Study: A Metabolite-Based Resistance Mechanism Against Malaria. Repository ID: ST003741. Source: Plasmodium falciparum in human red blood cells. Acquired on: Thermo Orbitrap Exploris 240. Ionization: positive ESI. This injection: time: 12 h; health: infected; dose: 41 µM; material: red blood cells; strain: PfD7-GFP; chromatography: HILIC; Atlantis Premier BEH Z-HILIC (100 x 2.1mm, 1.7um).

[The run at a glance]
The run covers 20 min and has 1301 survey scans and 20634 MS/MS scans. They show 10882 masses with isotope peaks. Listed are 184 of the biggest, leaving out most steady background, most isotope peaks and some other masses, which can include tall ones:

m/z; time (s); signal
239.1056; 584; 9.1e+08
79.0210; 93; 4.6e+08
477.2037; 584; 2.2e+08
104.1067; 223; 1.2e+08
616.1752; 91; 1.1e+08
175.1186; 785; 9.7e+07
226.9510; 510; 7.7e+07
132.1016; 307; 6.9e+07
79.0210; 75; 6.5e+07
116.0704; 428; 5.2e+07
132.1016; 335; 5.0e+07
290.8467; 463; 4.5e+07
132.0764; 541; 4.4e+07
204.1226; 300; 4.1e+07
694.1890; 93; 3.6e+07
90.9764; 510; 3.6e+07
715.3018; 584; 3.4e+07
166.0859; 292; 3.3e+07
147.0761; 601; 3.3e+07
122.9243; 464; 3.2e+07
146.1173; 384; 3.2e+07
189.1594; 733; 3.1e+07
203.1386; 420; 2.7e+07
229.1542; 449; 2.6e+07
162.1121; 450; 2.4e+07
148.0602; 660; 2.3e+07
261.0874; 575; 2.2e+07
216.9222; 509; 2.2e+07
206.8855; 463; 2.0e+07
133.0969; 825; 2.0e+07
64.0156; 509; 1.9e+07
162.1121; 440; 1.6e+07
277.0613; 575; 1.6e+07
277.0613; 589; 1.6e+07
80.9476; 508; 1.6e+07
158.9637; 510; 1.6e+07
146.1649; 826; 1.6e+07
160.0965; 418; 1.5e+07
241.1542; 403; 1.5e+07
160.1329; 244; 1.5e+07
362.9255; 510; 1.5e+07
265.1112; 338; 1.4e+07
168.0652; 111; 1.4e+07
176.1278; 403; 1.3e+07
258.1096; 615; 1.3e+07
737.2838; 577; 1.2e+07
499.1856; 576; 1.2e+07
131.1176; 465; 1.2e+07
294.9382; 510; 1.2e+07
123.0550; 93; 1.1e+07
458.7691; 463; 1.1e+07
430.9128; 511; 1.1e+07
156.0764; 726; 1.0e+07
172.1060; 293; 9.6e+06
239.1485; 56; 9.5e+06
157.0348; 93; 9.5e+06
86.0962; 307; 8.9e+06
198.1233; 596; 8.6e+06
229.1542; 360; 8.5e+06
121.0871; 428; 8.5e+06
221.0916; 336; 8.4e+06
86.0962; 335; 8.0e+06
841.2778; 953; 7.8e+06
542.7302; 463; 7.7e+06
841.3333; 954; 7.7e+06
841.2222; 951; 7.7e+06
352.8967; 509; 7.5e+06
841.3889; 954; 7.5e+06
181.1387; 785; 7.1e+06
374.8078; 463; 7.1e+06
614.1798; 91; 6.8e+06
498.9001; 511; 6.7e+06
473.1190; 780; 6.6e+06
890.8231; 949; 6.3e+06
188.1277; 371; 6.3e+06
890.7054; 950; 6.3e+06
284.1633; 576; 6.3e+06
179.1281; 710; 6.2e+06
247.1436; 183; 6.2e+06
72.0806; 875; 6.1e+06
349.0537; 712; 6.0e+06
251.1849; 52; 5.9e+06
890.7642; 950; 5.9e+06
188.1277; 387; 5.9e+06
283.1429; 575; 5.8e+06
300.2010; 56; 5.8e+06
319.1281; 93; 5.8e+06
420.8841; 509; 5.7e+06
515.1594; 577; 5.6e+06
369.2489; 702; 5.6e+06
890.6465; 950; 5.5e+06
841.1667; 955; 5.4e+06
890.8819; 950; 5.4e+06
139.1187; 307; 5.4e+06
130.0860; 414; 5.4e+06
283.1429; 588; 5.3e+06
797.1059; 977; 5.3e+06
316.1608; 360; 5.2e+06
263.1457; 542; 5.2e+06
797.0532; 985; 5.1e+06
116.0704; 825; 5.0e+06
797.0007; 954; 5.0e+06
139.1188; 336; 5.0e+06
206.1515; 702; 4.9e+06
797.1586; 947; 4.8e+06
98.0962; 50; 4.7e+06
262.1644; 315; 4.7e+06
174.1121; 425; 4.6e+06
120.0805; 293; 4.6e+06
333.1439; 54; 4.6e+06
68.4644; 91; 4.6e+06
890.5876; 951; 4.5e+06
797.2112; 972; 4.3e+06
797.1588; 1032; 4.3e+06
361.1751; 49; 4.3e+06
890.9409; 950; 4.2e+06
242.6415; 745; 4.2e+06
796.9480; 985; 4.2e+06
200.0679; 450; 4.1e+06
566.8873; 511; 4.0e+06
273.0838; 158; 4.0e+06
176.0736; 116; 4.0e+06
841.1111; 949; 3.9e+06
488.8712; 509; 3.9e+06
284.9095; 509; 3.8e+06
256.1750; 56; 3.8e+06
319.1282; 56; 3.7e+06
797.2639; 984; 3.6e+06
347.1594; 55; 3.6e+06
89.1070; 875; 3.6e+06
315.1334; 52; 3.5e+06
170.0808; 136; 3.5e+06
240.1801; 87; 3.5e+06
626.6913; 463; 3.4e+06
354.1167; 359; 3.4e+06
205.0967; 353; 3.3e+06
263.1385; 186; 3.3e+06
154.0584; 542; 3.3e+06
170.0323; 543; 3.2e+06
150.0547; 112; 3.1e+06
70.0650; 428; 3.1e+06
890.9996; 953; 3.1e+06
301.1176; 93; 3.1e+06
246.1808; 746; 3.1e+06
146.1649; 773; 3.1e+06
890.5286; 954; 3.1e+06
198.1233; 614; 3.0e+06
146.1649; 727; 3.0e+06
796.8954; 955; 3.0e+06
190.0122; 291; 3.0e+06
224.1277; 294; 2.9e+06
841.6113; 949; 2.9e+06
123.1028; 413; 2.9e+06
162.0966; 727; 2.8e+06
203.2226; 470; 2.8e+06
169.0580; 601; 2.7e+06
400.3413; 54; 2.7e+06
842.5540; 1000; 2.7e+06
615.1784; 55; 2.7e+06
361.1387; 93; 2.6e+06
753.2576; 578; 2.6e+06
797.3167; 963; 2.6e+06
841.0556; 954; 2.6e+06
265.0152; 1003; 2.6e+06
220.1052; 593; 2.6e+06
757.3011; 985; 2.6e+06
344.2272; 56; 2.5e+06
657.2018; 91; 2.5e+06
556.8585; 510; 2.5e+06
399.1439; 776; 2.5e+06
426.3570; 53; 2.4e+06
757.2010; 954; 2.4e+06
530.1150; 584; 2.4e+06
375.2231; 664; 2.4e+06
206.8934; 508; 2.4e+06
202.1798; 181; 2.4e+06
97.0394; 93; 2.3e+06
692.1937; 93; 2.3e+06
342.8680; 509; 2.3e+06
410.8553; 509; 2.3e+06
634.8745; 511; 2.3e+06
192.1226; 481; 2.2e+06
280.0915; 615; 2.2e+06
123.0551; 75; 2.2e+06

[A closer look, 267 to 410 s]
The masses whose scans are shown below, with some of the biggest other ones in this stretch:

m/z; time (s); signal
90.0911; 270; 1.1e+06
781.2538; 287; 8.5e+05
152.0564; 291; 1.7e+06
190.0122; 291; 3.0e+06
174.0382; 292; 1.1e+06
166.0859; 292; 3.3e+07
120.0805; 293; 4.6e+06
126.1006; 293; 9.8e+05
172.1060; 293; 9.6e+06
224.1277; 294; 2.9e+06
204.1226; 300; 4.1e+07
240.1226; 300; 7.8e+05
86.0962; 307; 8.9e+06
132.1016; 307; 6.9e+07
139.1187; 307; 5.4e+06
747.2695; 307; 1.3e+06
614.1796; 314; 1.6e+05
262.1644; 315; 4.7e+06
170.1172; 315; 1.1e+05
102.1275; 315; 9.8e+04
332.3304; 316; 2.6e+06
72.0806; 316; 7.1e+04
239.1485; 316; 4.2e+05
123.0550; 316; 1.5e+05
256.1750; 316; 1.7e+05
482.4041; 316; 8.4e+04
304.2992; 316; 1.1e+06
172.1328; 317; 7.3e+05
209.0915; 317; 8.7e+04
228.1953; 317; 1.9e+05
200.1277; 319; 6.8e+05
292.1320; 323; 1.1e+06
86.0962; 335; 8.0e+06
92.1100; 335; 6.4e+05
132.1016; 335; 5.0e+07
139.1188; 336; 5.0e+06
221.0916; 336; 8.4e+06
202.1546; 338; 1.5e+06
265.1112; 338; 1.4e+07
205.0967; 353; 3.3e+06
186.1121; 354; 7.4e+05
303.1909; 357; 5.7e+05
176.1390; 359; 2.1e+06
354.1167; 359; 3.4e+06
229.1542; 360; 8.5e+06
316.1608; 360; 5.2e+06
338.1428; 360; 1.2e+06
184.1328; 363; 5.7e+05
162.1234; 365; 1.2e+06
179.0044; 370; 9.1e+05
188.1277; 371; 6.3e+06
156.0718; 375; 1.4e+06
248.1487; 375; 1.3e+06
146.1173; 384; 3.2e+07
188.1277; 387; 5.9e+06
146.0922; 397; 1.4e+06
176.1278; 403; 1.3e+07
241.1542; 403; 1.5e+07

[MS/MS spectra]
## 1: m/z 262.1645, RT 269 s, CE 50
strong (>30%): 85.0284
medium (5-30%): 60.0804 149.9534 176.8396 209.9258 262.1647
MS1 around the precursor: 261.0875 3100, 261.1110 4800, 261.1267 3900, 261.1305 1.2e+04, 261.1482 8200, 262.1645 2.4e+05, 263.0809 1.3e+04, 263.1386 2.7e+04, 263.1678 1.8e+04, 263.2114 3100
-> acylcarnitine; CAR 5:0;O; C12H23NO5; [M+H]+.
Peak formulas, by exact mass: 60.0804 C3H10N+; 85.0284 C4H5O2+ (C8H19NO3 lost); 262.1647 C12H24NO5+ (precursor)

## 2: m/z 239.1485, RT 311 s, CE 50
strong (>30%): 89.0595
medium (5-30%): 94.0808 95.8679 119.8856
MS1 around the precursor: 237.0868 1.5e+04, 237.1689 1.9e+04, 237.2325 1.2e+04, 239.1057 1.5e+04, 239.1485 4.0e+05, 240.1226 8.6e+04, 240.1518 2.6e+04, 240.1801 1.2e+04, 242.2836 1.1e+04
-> Ion C10H23O6+, likely [M+H]+ of C10H22O6; structure open.
Structure candidates for C10H22O6 [M+H]+, most likely first: pentaethylene glycol, OCCOCCOCCOCCOCCO: 48%; something else: 52%
Peak formulas, by exact mass: 89.0595 C4H9O2+ (C6H14O4 lost)

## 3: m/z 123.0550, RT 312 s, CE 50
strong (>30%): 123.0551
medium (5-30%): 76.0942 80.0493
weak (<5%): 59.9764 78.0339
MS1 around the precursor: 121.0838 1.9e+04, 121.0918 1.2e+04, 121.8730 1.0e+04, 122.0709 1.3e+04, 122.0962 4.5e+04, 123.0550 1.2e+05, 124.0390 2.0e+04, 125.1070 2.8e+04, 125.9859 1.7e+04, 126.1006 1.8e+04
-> Ion C6H7N2O+, likely [M+H]+ of C6H6N2O; structure open.
Structure candidates for C6H6N2O [M+H]+, most likely first: Nicotinamide, NC(=O)c1cccnc1: 37%; Isonicotinamide, NC(=O)c1ccncc1: 7%; 4H-pyrrolo[1,2-e][1,2,5]oxadiazine, C1=NOc2cccn2C1: 4%; something else: 52%
Peak formulas, by exact mass: 78.0339 C5H4N+ (CH3NO lost); 80.0493 C5H6N+ (HNCO lost); 123.0551 C6H7N2O+ (precursor)

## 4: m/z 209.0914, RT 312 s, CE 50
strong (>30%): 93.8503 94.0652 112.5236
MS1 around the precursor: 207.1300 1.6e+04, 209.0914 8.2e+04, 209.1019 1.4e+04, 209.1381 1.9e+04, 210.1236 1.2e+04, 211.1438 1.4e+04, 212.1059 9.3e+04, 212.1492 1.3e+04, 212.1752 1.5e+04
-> Tentative composition C10H13N2O3+. This scan alone may not settle the call. Much of the strong signal is not assigned to this ion.

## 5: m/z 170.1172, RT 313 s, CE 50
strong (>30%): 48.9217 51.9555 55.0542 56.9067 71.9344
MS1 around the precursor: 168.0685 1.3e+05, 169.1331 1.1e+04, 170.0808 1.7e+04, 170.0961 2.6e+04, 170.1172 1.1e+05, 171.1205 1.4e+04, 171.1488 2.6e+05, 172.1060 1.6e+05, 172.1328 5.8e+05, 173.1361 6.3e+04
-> Composition C9H16NO2+; not identified further. Much of the strong signal is not assigned to this ion.

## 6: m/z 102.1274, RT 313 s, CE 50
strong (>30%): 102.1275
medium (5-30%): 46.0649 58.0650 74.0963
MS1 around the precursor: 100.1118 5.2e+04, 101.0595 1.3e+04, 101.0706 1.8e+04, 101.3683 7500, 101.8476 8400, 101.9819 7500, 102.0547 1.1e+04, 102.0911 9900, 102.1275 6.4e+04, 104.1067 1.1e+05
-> [M+H]+ of C6H15N; a weak lead is Triethylamine, CCN(CC)CC or something close to it.
Structure candidates for C6H15N [M+H]+, most likely first: Triethylamine, CCN(CC)CC: 48%; something else: 52%
Peak formulas, by exact mass: 46.0649 C2H8N+ (C4H8 lost); 58.0650 C3H8N+ (C3H8 lost); 74.0963 C4H12N+ (C2H4 lost); 102.1275 C6H16N+ (precursor)

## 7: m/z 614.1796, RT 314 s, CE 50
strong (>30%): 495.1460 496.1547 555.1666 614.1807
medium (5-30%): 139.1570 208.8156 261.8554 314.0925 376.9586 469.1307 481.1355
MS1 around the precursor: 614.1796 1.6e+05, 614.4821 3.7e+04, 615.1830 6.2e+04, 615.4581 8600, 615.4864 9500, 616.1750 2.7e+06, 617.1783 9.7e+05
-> Formula candidates: C29H32N3O10S+ 0.08.

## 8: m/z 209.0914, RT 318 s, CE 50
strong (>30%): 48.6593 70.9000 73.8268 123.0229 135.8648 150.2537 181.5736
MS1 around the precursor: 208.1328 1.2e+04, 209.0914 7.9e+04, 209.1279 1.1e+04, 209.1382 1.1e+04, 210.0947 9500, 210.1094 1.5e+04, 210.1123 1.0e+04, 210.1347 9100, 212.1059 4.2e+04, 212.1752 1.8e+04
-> Tentative composition C10H13N2O3+. Much of the strong signal is not assigned to this ion.

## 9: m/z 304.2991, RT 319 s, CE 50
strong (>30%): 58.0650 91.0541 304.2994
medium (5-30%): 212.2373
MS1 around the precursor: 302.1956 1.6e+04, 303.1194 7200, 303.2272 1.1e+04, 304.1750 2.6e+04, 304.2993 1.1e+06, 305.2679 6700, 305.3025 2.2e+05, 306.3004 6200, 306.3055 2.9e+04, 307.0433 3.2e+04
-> Benzododecinium, CCCCCCCCCCCC[N+](C)(C)Cc1ccccc1 or a close isomer (C21H38N, [M]+).
Peak formulas, by exact mass: 58.0650 C3H8N+; 91.0541 C7H7+; 212.2373 C14H30N+ (C7H8 lost); 304.2994 C21H38N+ (precursor)

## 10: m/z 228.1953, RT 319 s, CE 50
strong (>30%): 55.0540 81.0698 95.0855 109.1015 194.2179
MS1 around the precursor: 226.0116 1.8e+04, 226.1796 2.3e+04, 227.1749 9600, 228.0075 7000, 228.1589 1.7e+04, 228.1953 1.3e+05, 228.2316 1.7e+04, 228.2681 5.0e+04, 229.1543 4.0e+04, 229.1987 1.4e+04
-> Composition C13H26NO2+; not identified further.
Structure candidates for C13H22O2 [M+NH4]+, most likely first: Neryl propionate, CCC(=O)OCC=C(C)CCC=C(C)C: 26%; something else: 74%
Peak formulas, by exact mass: 55.0540 C4H7+ (C9H19NO2 lost); 81.0698 C6H9+ (C7H17NO2 lost); 95.0855 C7H11+ (C6H15NO2 lost); 109.1015 C8H13+ (C5H13NO2 lost)

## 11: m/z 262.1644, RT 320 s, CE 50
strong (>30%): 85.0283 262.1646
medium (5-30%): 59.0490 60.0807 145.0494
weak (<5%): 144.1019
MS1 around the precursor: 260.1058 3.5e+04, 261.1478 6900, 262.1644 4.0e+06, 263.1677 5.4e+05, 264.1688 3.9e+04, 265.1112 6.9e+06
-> Fragments are those of a acylcarnitine. Mass fits CAR 5:0;O, C12H23NO5, as [M+H]+.
Peak formulas, by exact mass: 59.0490 C3H7O+; 60.0807 C3H10N+; 85.0283 C4H5O2+ (C8H19NO3 lost); 145.0494 C6H9O4+ (C6H15NO lost); 262.1646 C12H24NO5+ (precursor)

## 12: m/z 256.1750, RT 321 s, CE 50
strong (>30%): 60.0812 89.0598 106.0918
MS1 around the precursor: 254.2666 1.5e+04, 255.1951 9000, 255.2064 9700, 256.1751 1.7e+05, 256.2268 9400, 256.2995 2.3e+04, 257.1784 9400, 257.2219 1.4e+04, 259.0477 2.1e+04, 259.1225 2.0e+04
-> Composition C10H26NO6+; not identified further. This ion alone may not settle the call.
Peak formulas, by exact mass: 89.0598 C4H9O2+

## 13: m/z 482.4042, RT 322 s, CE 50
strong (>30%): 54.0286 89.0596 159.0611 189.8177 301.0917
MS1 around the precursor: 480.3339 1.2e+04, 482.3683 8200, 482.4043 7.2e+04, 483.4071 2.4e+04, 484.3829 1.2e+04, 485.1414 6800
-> Tentative composition C25H56NO7+. This scan alone may not settle the call. Much of the strong signal is not assigned to this ion.

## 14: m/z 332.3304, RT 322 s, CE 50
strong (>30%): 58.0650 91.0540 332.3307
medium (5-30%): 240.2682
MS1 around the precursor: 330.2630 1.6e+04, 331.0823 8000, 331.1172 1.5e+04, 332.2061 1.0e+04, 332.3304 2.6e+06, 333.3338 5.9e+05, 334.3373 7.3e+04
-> Benzyl-dimethyl-tetradecylammonium, CCCCCCCCCCCCCC[N+](C)(C)Cc1ccccc1 or a close isomer (C23H42N, [M]+).
Peak formulas, by exact mass: 58.0650 C3H8N+; 91.0540 C7H7+; 240.2682 C16H34N+ (C7H8 lost); 332.3307 C23H42N+ (precursor)

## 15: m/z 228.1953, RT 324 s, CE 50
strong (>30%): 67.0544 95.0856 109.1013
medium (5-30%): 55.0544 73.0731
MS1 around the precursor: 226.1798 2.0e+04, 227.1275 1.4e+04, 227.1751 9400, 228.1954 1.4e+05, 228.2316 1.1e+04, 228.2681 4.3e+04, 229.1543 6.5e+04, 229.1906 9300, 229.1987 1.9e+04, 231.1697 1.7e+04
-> Composition C13H26NO2+; not identified further.
Peak formulas, by exact mass: 55.0544 C4H7+ (C9H19NO2 lost); 67.0544 C5H7+ (C8H19NO2 lost); 95.0856 C7H11+ (C6H15NO2 lost); 109.1013 C8H13+ (C5H13NO2 lost)

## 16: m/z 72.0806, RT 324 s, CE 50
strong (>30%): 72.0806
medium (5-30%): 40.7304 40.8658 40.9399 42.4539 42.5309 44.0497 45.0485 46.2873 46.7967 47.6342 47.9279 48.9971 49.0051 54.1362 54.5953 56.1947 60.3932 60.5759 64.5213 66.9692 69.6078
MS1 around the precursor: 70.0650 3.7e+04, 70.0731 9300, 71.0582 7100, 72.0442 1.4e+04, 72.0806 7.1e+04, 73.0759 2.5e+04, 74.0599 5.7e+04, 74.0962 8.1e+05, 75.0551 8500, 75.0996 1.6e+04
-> Ion C4H10N+, likely [M+H]+ of C4H9N; structure open. Much of the strong signal is not assigned to this ion.

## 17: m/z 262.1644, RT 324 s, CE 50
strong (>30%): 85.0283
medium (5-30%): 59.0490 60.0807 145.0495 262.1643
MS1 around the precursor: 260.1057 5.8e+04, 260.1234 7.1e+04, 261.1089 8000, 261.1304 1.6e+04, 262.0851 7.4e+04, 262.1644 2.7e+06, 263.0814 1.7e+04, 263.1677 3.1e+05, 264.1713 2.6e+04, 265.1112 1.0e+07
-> Lipid: CAR 5:0;O (C12H23NO5, [M+H]+).
Peak formulas, by exact mass: 59.0490 C3H7O+; 60.0807 C3H10N+; 85.0283 C4H5O2+ (C8H19NO3 lost); 145.0495 C6H9O4+ (C6H15NO lost); 262.1643 C12H24NO5+ (precursor)

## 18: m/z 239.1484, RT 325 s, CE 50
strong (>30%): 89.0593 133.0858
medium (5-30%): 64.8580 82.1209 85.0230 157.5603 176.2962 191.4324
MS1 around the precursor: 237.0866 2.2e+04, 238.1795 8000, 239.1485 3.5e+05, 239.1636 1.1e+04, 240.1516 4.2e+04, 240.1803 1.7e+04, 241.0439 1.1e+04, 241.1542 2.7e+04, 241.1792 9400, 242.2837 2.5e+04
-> Tentatively pentaethylene glycol, OCCOCCOCCOCCOCCO (C10H22O6, [M+H]+).
Structure candidates for C10H22O6 [M+H]+, most likely first: pentaethylene glycol, OCCOCCOCCOCCOCCO: 51%; something else: 49%
Peak formulas, by exact mass: 89.0593 C4H9O2+ (C6H14O4 lost); 133.0858 C6H13O3+ (C4H10O3 lost)

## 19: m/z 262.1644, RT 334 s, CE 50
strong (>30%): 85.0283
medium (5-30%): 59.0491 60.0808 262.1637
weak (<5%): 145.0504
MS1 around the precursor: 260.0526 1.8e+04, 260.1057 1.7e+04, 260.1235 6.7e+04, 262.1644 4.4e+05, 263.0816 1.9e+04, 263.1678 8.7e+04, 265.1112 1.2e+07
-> Composition C12H24NO5+; not identified further.
Peak formulas, by exact mass: 59.0491 C3H7O+; 60.0808 C3H10N+; 85.0283 C4H5O2+ (C8H19NO3 lost); 145.0504 C6H9O4+ (C6H15NO lost); 262.1637 C12H24NO5+ (precursor)

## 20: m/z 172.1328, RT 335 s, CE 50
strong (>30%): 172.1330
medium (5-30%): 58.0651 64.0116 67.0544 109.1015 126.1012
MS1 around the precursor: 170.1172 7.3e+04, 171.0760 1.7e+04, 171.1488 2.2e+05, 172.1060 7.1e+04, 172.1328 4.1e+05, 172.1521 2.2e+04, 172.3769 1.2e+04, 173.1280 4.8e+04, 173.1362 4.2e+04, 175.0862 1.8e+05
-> Composition C9H18NO2+; not identified further.
Peak formulas, by exact mass: 58.0651 C3H8N+ (C6H10O2 lost); 67.0544 C5H7+ (C4H11NO2 lost); 109.1015 C8H13+ (CH5NO2 lost); 172.1330 C9H18NO2+ (precursor)

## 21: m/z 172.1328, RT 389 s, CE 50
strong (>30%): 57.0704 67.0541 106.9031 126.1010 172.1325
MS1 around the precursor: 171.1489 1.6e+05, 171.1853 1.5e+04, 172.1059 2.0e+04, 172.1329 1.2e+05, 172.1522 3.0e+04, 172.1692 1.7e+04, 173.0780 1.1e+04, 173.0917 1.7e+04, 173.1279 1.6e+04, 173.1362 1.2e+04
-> Composition C9H18NO2+; not identified further.

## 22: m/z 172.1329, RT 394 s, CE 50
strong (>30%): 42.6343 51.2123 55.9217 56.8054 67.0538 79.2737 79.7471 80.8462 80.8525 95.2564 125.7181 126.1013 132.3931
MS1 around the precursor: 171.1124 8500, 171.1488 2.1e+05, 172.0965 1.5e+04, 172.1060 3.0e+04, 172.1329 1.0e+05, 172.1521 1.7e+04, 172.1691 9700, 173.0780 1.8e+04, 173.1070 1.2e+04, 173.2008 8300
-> Composition C9H18NO2+; not identified further. Much of the strong signal is not assigned to this ion.

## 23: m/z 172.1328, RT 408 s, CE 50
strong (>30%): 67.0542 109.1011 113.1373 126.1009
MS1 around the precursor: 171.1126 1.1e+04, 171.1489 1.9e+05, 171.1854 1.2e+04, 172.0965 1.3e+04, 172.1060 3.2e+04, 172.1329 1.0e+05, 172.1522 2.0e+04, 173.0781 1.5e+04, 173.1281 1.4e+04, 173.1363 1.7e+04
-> Composition C9H18NO2+; not identified further. Class: Carboxylic acids and derivatives.
Peak formulas, by exact mass: 67.0542 C5H7+ (C4H11NO2 lost); 109.1011 C8H13+ (CH5NO2 lost)

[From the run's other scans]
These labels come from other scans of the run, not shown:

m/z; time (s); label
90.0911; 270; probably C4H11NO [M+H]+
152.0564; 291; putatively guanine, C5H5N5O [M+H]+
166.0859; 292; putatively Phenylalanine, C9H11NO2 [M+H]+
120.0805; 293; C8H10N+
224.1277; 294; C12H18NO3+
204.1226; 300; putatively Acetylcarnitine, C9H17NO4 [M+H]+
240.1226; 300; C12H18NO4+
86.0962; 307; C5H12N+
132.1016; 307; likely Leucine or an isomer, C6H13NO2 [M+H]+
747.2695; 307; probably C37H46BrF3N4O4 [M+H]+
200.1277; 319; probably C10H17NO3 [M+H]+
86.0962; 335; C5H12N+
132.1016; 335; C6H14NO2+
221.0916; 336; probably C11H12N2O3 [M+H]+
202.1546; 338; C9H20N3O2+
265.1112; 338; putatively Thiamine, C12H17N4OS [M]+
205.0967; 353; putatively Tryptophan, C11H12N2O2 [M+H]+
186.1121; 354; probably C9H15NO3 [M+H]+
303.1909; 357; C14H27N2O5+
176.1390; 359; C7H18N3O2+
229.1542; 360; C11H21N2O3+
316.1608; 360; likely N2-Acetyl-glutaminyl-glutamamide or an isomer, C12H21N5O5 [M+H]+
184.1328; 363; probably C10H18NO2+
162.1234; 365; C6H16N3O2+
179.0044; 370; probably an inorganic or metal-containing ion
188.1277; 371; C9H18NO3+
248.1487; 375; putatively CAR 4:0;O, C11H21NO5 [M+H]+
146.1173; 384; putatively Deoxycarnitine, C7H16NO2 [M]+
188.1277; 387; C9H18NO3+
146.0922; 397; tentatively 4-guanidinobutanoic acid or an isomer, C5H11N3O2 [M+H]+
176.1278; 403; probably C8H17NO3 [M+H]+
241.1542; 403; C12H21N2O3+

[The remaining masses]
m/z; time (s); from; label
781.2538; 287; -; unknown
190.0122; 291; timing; probably [M+K]+ of the molecule that gives 152.0564 (putatively guanine)
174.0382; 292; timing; probably [M+Na]+ of the molecule that gives 152.0564 (putatively guanine)
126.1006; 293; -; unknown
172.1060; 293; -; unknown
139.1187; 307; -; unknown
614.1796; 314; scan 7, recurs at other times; unknown (perhaps background, or a peak's tail)
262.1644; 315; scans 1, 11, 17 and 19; CAR 5:0;O, C12H23NO5 [M+H]+
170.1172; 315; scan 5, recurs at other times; probably C9H16NO2+ (the spectrum may be mixed) (perhaps background, or a peak's tail)
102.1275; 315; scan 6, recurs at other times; tentatively Triethylamine or an isomer, C6H15N [M+H]+, usually a lab contaminant (perhaps background, or a peak's tail)
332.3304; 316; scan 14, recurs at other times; Benzyl-dimethyl-tetradecylammonium or an isomer, C23H42N [M]+, usually a lab contaminant (perhaps background, or a peak's tail)
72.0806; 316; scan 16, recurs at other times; probably C4H9N [M+H]+ (the spectrum may be mixed) (perhaps background, or a peak's tail)
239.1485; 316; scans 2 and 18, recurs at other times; tentatively pentaethylene glycol, C10H22O6 [M+H]+, usually a lab contaminant (perhaps background, or a peak's tail)
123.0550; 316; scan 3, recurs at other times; probably C6H6N2O [M+H]+ (perhaps background, or a peak's tail)
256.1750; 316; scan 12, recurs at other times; probably C10H26NO6+ (perhaps background, or a peak's tail)
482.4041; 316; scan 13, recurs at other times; tentatively C25H56NO7+ (the spectrum may be mixed) (perhaps background, or a peak's tail)
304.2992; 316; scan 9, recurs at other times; Benzododecinium or an isomer, C21H38N [M]+, usually a lab contaminant (perhaps background, or a peak's tail)
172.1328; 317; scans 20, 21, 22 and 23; C9H18NO2+
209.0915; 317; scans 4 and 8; tentatively C10H13N2O3+ (the spectrum may be mixed)
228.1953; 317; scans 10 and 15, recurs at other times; C13H26NO2+ (perhaps background, or a peak's tail)
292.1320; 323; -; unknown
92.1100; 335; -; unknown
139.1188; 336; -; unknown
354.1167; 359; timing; probably [M+K]+ of the molecule that gives 316.1608 (likely N2-Acetyl-glutaminyl-glutamamide or an isomer)
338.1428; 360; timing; probably [M+Na]+ of the molecule that gives 316.1608 (likely N2-Acetyl-glutaminyl-glutamamide or an isomer)
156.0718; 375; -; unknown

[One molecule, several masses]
- At 291 s, 3 masses probably come from one molecule, putatively guanine (C5H5N5O): 152.0564 [M+H]+, 174.0382 [M+Na]+ and 190.0122 [M+K]+.
- At 360 s, 3 masses probably come from one molecule, likely N2-Acetyl-glutaminyl-glutamamide or an isomer (C12H21N5O5): 316.1608 [M+H]+, 338.1428 [M+Na]+ and 354.1167 [M+K]+.